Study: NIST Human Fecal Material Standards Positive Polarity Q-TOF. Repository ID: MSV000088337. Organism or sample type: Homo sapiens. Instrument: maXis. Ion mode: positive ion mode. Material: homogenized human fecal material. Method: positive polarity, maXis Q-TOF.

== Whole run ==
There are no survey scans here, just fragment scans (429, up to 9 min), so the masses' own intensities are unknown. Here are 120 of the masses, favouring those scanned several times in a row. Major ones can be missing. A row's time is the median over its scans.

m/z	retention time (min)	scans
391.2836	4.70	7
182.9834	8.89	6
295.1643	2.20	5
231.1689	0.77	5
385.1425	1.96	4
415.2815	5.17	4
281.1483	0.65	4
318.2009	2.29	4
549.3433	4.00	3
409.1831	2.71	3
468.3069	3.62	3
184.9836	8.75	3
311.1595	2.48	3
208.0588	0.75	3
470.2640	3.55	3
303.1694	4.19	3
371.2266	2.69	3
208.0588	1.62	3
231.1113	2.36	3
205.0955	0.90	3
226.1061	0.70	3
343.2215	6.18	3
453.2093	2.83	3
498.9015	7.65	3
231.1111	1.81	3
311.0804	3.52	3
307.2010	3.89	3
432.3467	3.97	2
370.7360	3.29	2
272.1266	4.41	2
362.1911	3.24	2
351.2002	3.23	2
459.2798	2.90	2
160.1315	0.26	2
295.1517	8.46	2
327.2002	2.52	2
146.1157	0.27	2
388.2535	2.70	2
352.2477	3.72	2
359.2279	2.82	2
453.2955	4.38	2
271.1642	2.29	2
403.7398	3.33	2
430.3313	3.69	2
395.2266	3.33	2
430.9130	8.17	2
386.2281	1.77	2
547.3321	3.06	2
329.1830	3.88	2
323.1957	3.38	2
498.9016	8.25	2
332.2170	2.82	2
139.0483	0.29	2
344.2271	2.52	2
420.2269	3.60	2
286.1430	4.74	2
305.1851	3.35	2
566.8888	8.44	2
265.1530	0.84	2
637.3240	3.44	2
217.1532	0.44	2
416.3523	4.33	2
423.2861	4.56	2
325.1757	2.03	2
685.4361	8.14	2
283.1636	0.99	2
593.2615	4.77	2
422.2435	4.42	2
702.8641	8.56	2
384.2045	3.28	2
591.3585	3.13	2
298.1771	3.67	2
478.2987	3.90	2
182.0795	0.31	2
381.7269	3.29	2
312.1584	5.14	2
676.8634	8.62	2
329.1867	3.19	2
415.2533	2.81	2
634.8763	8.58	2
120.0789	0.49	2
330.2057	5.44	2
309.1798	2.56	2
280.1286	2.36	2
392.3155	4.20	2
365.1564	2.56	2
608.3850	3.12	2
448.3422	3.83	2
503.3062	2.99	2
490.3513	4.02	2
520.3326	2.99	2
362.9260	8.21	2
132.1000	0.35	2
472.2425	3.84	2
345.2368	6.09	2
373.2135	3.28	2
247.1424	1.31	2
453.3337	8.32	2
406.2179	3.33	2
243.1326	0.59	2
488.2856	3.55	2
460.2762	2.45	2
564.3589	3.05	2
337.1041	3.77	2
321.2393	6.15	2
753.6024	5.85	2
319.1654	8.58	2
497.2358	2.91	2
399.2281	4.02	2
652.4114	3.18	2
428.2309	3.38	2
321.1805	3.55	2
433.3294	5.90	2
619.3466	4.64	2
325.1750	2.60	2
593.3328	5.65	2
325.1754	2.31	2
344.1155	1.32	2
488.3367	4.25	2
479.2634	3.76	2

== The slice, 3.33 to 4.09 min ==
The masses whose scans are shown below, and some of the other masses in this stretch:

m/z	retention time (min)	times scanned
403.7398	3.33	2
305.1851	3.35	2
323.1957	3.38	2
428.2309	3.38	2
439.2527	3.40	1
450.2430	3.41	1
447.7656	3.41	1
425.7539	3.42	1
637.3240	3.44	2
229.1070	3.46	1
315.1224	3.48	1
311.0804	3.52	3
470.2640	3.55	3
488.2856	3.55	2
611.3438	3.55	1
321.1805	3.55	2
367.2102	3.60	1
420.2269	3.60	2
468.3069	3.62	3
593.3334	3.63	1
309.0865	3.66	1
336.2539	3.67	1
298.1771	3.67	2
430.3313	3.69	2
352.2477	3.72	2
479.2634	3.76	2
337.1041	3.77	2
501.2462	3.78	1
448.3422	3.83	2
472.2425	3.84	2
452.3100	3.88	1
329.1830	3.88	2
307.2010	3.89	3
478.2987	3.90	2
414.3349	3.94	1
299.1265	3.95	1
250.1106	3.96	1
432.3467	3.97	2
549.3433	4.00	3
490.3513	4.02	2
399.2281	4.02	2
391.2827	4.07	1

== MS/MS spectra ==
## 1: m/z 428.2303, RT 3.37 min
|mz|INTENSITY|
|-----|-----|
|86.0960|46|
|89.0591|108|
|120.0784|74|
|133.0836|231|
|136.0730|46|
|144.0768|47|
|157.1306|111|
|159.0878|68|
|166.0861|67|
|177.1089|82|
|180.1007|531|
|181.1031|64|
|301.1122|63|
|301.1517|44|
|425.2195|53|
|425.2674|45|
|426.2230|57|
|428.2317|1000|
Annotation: Fragments with one fitting formula: 89.0591 C4H9O2+, 86.0960 C5H12N+. Commonly read as 89.0591 (polyethylene glycol unit), though other structures fit.

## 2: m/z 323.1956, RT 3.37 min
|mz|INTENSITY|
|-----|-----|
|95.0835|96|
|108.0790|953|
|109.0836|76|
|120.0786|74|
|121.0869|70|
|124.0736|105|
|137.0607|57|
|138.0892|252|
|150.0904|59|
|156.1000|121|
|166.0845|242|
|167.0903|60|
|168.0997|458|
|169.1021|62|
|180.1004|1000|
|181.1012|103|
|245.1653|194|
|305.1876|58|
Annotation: Best ion formula, uncertain: C17H27N2O4+.
Assigned peaks:
  95.0835 C7H11+
  108.0790 C7H10N+
  120.0786 C8H10N+
  124.0736 C7H10NO+
  138.0892 C8H12NO+
  150.0904 C9H12NO+
  156.1000 C8H14NO2+
  166.0845 C9H12NO2+
  168.0997 C9H14NO2+
  180.1004 C10H14NO2+

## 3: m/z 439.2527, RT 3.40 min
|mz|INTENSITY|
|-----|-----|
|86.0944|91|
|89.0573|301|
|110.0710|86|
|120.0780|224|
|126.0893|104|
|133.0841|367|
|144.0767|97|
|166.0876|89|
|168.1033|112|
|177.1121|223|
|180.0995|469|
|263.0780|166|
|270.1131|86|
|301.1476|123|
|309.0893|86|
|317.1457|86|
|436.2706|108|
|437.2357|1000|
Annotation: Fragments with one fitting formula: 89.0573 C4H9O2+, 86.0944 C5H12N+. Commonly read as 89.0573 (polyethylene glycol unit), though other structures fit.

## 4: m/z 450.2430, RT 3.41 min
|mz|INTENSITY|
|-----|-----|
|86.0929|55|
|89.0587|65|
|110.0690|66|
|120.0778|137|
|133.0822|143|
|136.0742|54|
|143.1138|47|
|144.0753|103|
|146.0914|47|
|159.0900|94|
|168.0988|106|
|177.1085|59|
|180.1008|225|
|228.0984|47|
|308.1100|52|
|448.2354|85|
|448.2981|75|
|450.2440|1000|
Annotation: Best ion formula, uncertain: C20H32N7O5+. The call may need more than this one scan.
Ranked candidates for C20H31N7O5 [M+H]+:
  Arg-Gln-Phe, NC(=O)CCC(NC(=O)C(N)CCCN=C(N)N)C(=O)NC(Cc1ccccc1)C(=O)O (0.39)
  something else (0.61)
Assigned peaks:
  110.0690 C5H8N3+
  120.0778 C8H10N+
  136.0742 C8H10NO+
  144.0753 C5H10N3O2+
  146.0914 C5H12N3O2+
  159.0900 C10H11N2+
  180.1008 C10H14NO2+
  308.1100 C11H14N7O4+
  450.2440 C20H32N7O5+ precursor

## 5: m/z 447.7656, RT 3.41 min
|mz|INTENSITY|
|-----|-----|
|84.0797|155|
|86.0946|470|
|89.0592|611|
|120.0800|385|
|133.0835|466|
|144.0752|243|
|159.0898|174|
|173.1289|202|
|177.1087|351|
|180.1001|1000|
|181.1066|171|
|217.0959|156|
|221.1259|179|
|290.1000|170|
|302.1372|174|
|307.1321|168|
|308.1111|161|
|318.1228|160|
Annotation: Fragments with one fitting formula: 120.0800 C8H10N+, 89.0592 C4H9O2+, 86.0946 C5H12N+, 84.0797 C5H10N+. Commonly read as 120.0800 (phenylalanine immonium), 89.0592 (polyethylene glycol unit), 86.0946 (leucine or isoleucine immonium), though other structures fit.

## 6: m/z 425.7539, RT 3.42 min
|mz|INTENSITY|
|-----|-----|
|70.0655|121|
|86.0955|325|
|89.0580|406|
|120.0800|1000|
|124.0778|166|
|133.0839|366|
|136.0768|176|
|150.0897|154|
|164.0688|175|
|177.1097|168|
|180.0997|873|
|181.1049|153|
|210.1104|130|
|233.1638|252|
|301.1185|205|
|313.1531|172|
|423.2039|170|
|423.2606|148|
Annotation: Fragments with one fitting formula: 120.0800 C8H10N+, 89.0580 C4H9O2+, 86.0955 C5H12N+, 70.0655 C4H8N+. Commonly read as 120.0800 (phenylalanine immonium), 89.0580 (polyethylene glycol unit), 86.0955 (leucine or isoleucine immonium), though other structures fit.

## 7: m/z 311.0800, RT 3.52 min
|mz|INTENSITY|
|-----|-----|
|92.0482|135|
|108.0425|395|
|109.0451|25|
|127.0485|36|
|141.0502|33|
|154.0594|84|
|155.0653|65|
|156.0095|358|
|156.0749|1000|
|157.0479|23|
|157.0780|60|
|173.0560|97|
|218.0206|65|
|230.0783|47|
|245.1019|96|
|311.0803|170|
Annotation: Likely Sulfadimethoxine, COc1cc(NS(=O)(=O)c2ccc(N)cc2)nc(OC)n1 (C12H14N4O4S, [M+H]+).
Ranked candidates for C12H14N4O4S [M+H]+:
  Sulfadimethoxine, COc1cc(NS(=O)(=O)c2ccc(N)cc2)nc(OC)n1 (0.79)
  sulphamoprine, COc1cc(OC)nc(NS(=O)(=O)c2ccc(N)cc2)n1 (0.09)
  Sulfadoxine, COc1ncnc(NS(=O)(=O)c2ccc(N)cc2)c1OC (0.05)
  something else (0.07)
Assigned peaks:
  92.0482 C6H6N+
  108.0425 C6H6NO+
  154.0594 C6H8N3O2+
  156.0095 C6H6NO2S+
  156.0749 C6H10N3O2+
  218.0206 C6H8N3O4S+ (C6H7N lost)
  245.1019 C12H13N4O2+ (H2O2S lost)
  311.0803 C12H15N4O4S+ precursor

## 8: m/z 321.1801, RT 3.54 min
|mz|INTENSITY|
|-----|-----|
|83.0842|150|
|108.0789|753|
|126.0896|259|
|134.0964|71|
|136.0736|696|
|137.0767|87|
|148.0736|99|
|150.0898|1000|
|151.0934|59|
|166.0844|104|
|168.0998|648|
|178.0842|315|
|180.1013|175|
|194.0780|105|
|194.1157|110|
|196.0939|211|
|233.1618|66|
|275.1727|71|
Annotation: Ion C17H25N2O4+, likely [M+H]+ of C17H24N2O4; structure open.
Assigned peaks:
  83.0842 C6H11+
  108.0789 C7H10N+
  126.0896 C7H12NO+
  134.0964 C9H12N+
  136.0736 C8H10NO+
  148.0736 C9H10NO+
  150.0898 C9H12NO+
  166.0844 C9H12NO2+
  168.0998 C9H14NO2+
  178.0842 C10H12NO2+
  180.1013 C10H14NO2+
  194.0780 C10H12NO3+
  194.1157 C11H16NO2+
  196.0939 C10H14NO3+
  233.1618 C14H21N2O+ (C3H4O3 lost)
  275.1727 C16H23N2O2+ (CH2O2 lost)

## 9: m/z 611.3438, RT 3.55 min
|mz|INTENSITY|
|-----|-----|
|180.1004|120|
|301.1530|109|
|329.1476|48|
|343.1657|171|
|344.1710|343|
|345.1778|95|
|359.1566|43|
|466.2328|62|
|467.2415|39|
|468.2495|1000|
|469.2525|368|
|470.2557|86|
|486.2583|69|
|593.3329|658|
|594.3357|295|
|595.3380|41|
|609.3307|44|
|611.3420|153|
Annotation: Best ion formula, uncertain: C33H47N4O7+. Another ion of the same compound would help confirm this.
Assigned peaks:
  180.1004 C10H14NO2+
  343.1657 C24H23O2+
  344.1710 C22H22N3O+
  593.3329 C33H45N4O6+ (H2O lost)
  611.3420 C33H47N4O7+ precursor

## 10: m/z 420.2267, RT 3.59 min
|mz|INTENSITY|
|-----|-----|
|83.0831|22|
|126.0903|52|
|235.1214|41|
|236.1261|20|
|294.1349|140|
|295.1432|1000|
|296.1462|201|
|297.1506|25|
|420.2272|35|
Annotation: Best ion formula, uncertain: C25H30N3O3+.
Assigned peaks:
  126.0903 C7H12NO+
  235.1214 C16H15N2+
  420.2272 C25H30N3O3+ precursor

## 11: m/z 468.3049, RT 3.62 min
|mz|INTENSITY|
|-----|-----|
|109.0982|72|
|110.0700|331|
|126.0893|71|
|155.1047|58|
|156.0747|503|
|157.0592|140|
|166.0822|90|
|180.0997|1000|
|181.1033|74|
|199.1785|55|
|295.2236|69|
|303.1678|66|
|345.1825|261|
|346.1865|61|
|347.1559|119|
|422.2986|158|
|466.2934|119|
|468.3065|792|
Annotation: Best ion formula, uncertain: C24H42N3O6+. A better scan would help confirm this.
Assigned peaks:
  109.0982 C8H13+
  110.0700 C5H8N3+
  126.0893 C7H12NO+
  155.1047 C9H15O2+
  156.0747 C6H10N3O2+
  157.0592 C6H9N2O3+
  180.0997 C10H14NO2+
  199.1785 C11H23N2O+
  295.2236 C18H31O3+
  422.2986 C23H40N3O4+ (CH2O2 lost)
  468.3065 C24H42N3O6+ precursor

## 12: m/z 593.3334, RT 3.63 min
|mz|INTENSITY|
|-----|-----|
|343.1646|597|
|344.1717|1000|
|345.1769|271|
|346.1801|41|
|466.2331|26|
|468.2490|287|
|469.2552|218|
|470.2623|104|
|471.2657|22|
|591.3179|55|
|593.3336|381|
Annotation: Ion C33H45N4O6+, likely [M+H]+ of C33H44N4O6; structure open. Class: Tetrapyrroles and derivatives.
Ranked candidates for C33H44N4O6 [M+H]+:
  CCC1=C(C)C(=O)NC1CC1=NC(=Cc2[nH]c(CC3NC(=O)C(CC)C3C)c(C)c2CCC(=O)O)C(CCC(=O)O)=C1C (in silico) (0.12)
  CCC=C(C)C(Cc1[nH]c(C=C2N=C(CC3NC(=O)C(C)=C3CC)C(C)=C2CCC(=O)O)c(CCC(=O)O)c1C)NC=O (0.04)
  something else (0.84)
Assigned peaks:
  344.1717 C22H22N3O+
  469.2552 C28H37O6+
  593.3336 C33H45N4O6+ precursor

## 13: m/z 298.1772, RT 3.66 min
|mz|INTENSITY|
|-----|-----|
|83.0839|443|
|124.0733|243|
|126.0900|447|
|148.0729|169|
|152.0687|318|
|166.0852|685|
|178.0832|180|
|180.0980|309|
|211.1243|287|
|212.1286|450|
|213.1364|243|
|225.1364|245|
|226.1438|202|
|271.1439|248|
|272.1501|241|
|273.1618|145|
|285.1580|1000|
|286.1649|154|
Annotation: Fragments with one fitting formula: 83.0839 C6H11+.

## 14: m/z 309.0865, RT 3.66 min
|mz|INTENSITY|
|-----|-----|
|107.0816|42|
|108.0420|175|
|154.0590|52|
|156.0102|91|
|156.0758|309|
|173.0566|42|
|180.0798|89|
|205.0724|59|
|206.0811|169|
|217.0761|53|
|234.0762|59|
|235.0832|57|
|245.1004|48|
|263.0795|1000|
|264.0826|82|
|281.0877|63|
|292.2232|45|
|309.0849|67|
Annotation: Likely Flazin, O=C(O)c1cc2c([nH]c3ccccc32)c(-c2ccc(CO)o2)n1 (C17H12N2O4, [M+H]+). Class: Harmala alkaloids.
Ranked candidates for C17H12N2O4 [M+H]+:
  Flazin, O=C(O)c1cc2c([nH]c3ccccc32)c(-c2ccc(CO)o2)n1 (0.76)
  something else (0.24)
Assigned peaks:
  108.0420 C6H6NO+
  173.0566 C11H9O2+
  180.0798 C13H10N+
  205.0724 C14H9N2+
  217.0761 C15H9N2+ (C2H4O4 lost)
  235.0832 C15H11N2O+ (C2H2O3 lost)
  263.0795 C16H11N2O2+ (CH2O2 lost)
  281.0877 C16H13N2O3+ (CO lost)
  309.0849 C17H13N2O4+ precursor

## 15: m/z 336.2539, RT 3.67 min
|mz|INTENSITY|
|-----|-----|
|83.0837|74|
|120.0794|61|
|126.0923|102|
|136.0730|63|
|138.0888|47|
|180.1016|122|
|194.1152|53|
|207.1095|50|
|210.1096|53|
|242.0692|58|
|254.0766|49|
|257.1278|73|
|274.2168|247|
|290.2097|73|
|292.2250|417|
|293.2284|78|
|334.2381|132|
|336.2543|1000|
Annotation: Losses from the precursor: C2H6O to 290.2097. Fragments with one fitting formula: 83.0837 C6H11+.

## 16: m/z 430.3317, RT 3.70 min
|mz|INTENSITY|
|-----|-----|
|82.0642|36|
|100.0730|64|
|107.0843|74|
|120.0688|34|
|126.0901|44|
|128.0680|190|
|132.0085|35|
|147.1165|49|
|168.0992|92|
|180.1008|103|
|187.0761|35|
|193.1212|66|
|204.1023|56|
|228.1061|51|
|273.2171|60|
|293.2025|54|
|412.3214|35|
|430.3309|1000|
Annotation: Best ion formula, uncertain: C27H44NO3+.
Assigned peaks:
  82.0642 C5H8N+
  100.0730 C5H10NO+
  107.0843 C8H11+
  126.0901 C7H12NO+
  128.0680 C6H10NO2+
  147.1165 C11H15+
  168.0992 C9H14NO2+
  180.1008 C10H14NO2+
  193.1212 C12H17O2+
  273.2171 C19H29O+
  412.3214 C27H42NO2+ (H2O lost)
  430.3309 C27H44NO3+ precursor

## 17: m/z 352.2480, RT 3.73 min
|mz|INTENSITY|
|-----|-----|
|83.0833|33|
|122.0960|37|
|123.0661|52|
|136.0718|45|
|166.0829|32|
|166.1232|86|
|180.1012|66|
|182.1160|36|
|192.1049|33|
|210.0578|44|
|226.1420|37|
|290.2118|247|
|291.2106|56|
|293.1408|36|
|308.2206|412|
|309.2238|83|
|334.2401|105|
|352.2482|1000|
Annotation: Ion C20H34NO4+, likely [M+H]+ of C20H33NO4; structure open.

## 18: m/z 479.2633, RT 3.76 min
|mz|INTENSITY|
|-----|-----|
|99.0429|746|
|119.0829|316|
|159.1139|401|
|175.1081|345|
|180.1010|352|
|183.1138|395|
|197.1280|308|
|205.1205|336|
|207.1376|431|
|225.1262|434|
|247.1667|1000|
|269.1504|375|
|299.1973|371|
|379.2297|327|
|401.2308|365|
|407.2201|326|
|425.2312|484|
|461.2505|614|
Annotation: Ion C26H39O8+, likely [M+H]+ of C26H38O8; structure open.
Ranked candidates for C26H38O8 [M+H]+:
  C=C1CC2C(C)(CCC(=O)O)C(C(C)(C)O)CCC2(C)C2C(=O)OC(C)(C(=O)OC)C(=O)C12C (0.18)
  C=C1CC2C(C)(CCC(=O)O)C(C(C)(C)O)CCC2(C)C2(C(=O)OC)C(=O)C(C)(O)C(=O)C12C (0.04)
  something else (0.78)
Assigned peaks:
  99.0429 C5H7O2+
  119.0829 C9H11+
  159.1139 C12H15+
  175.1081 C12H15O+
  183.1138 C14H15+
  205.1205 C13H17O2+
  207.1376 C13H19O2+
  225.1262 C16H17O+
  247.1667 C16H23O2+
  269.1504 C18H21O2+
  299.1973 C20H27O2+
  379.2297 C18H35O8+
  401.2308 C24H33O5+ (C2H6O3 lost)
  407.2201 C26H31O4+
  425.2312 C26H33O5+ (3 H2O lost)
  461.2505 C26H37O7+ (H2O lost)

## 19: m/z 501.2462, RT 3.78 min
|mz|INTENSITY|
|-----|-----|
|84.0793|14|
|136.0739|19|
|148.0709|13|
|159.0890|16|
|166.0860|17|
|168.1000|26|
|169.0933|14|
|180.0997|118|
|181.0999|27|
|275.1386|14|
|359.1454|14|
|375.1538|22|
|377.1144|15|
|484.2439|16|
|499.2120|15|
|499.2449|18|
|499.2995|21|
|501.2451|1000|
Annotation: Comes out with scan 18, and the two masses fit one molecule, C26H38O8, as [M+H]+ there and [M+Na]+ here. Without that clue: Candidate ion formulas, none certain: C29H33N4O4+ 0.09. Fragments with one fitting formula: 84.0793 C5H10N+.

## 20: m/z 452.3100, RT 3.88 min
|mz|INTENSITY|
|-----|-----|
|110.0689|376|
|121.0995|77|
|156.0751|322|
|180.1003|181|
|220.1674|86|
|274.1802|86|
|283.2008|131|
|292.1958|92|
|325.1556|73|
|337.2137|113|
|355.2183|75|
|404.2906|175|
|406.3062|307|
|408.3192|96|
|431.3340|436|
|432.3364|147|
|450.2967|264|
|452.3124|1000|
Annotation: Best ion formula, uncertain: C24H42N3O5+. The call may need more than this one scan.
Ranked candidates for C24H41N3O5 [M+H]+:
  O=C(O)CCCCCCCCCCCCCCCCC(=O)NC(Cc1cnc[nH]1)C(=O)O (in silico) (0.06)
  O=C(CCCCCCCC1OC1CCCCCCCCO)NC(Cc1cnc[nH]1)C(=O)O (in silico) (0.04)
  something else (0.90)
Assigned peaks:
  110.0689 C5H8N3+
  121.0995 C9H13+
  156.0751 C6H10N3O2+
  180.1003 C10H14NO2+
  220.1674 C14H22NO+
  274.1802 C17H24NO2+
  283.2008 C15H27N2O3+
  337.2137 C23H29O2+
  355.2183 C18H31N2O5+ (C6H11N lost)
  404.2906 C23H38N3O3+ (CH4O2 lost)
  406.3062 C23H40N3O3+ (CH2O2 lost)
  408.3192 C23H42N3O3+ (CO2 lost)
  452.3124 C24H42N3O5+ precursor

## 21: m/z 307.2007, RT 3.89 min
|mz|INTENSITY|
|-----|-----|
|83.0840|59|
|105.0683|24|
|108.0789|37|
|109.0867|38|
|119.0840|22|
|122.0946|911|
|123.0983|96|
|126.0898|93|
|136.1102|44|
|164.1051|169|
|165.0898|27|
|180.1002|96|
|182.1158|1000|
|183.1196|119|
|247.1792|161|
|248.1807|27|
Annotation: Best ion formula, uncertain: C17H27N2O3+.
Assigned peaks:
  83.0840 C6H11+
  122.0946 C8H12N+
  126.0898 C7H12NO+
  136.1102 C9H14N+
  164.1051 C10H14NO+
  180.1002 C10H14NO2+
  182.1158 C10H16NO2+
  247.1792 C15H23N2O+ (C2H4O2 lost)

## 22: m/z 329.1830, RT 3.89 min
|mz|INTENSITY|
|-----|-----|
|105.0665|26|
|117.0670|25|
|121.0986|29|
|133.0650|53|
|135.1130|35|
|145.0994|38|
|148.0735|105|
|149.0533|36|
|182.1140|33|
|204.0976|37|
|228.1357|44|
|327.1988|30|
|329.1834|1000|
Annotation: Best ion formula, uncertain: C17H26N2NaO3+. A better scan would help confirm this.
Assigned peaks:
  133.0650 C9H9O+
  145.0994 C11H13+
  329.1834 C17H26N2NaO3+ precursor

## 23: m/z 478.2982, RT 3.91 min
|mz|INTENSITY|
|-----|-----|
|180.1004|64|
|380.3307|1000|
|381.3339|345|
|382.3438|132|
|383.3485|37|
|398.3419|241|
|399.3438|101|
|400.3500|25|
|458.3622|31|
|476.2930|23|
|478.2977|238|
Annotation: Best ion formula, uncertain: C27H44NO4S+.
Assigned peaks:
  180.1004 C10H14NO2+
  380.3307 C27H42N+ (H2O4S lost)
  382.3438 C27H44N+ (O4S lost)
  398.3419 C27H44NO+ (SO3 lost)

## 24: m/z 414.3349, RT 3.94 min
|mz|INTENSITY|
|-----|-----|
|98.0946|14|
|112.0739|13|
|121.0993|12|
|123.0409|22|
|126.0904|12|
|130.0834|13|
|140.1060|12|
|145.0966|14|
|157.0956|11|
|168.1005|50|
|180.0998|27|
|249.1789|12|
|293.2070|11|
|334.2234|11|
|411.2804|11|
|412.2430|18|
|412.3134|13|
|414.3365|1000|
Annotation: Best ion formula, uncertain: C27H44NO2+. A better scan would help confirm this.
Ranked candidates for C27H43NO2 [M+H]+:
  Rubijervine, CC1CCC2C(C)C3C(CC4C5CC=C6CC(O)CCC6(C)C5CC(O)C43C)N2C1 (0.22)
  CC(CN1CCCC(=O)C1)C1CCC2C3CC=C4CC(O)CCC4(C)C3CCC12C (0.04)
  Leptinidine, CC1CC(O)C2C(C)C3C(CC4C5CC=C6CC(O)CCC6(C)C5CCC43C)N2C1 (0.03)
  CC(CN1CCC(=O)CC1)C1CCC2C3CC=C4CC(O)CCC4(C)C3CCC12C (0.03)
  something else (0.68)
Assigned peaks:
  98.0946 C6H12N+
  112.0739 C6H10NO+
  121.0993 C9H13+
  123.0409 C7H7O2+
  126.0904 C7H12NO+
  130.0834 C6H12NO2+
  140.1060 C8H14NO+
  168.1005 C9H14NO2+
  180.0998 C10H14NO2+
  414.3365 C27H44NO2+ precursor

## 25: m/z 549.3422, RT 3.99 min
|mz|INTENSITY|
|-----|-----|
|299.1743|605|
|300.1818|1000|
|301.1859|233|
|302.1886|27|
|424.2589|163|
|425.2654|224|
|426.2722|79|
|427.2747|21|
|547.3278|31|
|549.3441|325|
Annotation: Ion C32H45N4O4+, likely [M+H]+ of C32H44N4O4; structure open. Class: Tetrapyrroles and derivatives. A better scan would help confirm this.
Assigned peaks:
  425.2654 C27H37O4+
  549.3441 C32H45N4O4+ precursor

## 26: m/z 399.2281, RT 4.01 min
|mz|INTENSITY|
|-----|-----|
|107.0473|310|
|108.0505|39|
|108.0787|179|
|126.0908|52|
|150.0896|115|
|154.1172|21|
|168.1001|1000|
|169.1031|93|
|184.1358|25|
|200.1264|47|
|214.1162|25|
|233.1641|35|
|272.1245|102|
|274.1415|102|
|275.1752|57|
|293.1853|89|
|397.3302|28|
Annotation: Ion C23H31N2O4+, likely [M+H]+ of C23H30N2O4; structure open.
Assigned peaks:
  107.0473 C7H7O+
  108.0787 C7H10N+
  126.0908 C7H12NO+
  150.0896 C9H12NO+
  168.1001 C9H14NO2+
  200.1264 C10H18NO3+
  272.1245 C16H18NO3+
  274.1415 C16H20NO3+

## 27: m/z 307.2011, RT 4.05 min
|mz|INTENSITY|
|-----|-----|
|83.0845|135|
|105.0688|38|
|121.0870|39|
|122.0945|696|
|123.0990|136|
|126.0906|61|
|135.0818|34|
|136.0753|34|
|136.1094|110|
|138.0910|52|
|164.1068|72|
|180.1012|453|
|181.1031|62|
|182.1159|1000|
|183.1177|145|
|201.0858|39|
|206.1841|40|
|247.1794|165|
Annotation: Best ion formula, uncertain: C17H27N2O3+.
Assigned peaks:
  83.0845 C6H11+
  122.0945 C8H12N+
  126.0906 C7H12NO+
  136.1094 C9H14N+
  138.0910 C8H12NO+
  164.1068 C10H14NO+
  180.1012 C10H14NO2+
  182.1159 C10H16NO2+
  247.1794 C15H23N2O+ (C2H4O2 lost)

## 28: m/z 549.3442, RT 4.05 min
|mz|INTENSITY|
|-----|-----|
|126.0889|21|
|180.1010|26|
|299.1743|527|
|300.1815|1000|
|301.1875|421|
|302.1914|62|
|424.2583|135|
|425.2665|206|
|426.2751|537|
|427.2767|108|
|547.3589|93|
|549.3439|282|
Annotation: Ion C32H45N4O4+, likely [M+H]+ of C32H44N4O4; structure open. Class: Tetrapyrroles and derivatives. A better scan would help confirm this.
Assigned peaks:
  425.2665 C27H37O4+
  549.3439 C32H45N4O4+ precursor

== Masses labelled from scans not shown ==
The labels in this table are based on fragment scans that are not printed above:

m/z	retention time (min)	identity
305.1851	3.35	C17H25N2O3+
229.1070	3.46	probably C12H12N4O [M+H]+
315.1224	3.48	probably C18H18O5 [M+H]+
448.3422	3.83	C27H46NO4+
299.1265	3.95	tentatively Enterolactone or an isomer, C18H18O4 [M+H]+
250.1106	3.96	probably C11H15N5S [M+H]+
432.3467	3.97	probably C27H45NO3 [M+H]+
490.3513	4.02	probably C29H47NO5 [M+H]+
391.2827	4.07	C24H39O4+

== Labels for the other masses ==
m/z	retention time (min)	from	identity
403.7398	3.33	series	likely a PEG-type polymer or detergent, one of a series 44.026 Da apart in neutral mass
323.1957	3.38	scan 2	tentatively C17H27N2O4+
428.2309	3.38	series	likely a PEG-type polymer or detergent, one of a series 44.026 Da apart in neutral mass
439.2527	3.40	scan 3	not assigned
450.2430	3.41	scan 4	tentatively C20H32N7O5+
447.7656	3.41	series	likely a PEG-type polymer or detergent, one of a series 44.026 Da apart in neutral mass
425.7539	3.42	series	likely a PEG-type polymer or detergent, one of a series 44.026 Da apart in neutral mass
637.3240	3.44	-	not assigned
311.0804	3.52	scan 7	likely Sulfadimethoxine, C12H14N4O4S [M+H]+, often an added standard
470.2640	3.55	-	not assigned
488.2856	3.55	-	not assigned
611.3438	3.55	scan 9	tentatively C33H47N4O7+
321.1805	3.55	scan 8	probably C17H24N2O4 [M+H]+
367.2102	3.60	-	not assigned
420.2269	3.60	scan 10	tentatively C25H30N3O3+
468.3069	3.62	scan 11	tentatively C24H42N3O6+
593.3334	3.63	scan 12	probably C33H44N4O6 [M+H]+
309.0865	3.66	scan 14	likely Flazin, C17H12N2O4 [M+H]+
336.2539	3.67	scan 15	not assigned
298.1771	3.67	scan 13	not assigned
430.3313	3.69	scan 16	tentatively C27H44NO3+
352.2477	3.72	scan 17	probably C20H33NO4 [M+H]+
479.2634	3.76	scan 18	probably C26H38O8 [M+H]+
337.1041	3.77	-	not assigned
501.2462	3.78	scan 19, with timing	probably [M+Na]+ of the molecule that gives 479.2634 (C26H38O8)
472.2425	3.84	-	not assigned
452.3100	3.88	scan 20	tentatively C24H42N3O5+
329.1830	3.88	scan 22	tentatively C17H26N2NaO3+
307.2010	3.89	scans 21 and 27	tentatively C17H27N2O3+
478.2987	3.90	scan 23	tentatively C27H44NO4S+
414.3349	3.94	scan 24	tentatively C27H44NO2+
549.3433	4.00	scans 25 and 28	probably C32H44N4O4 [M+H]+
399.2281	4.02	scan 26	probably C23H30N2O4 [M+H]+

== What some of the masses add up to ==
- At 3.76 min, 2 masses probably come from one molecule, C26H38O8: 479.2634 [M+H]+ and 501.2462 [M+Na]+.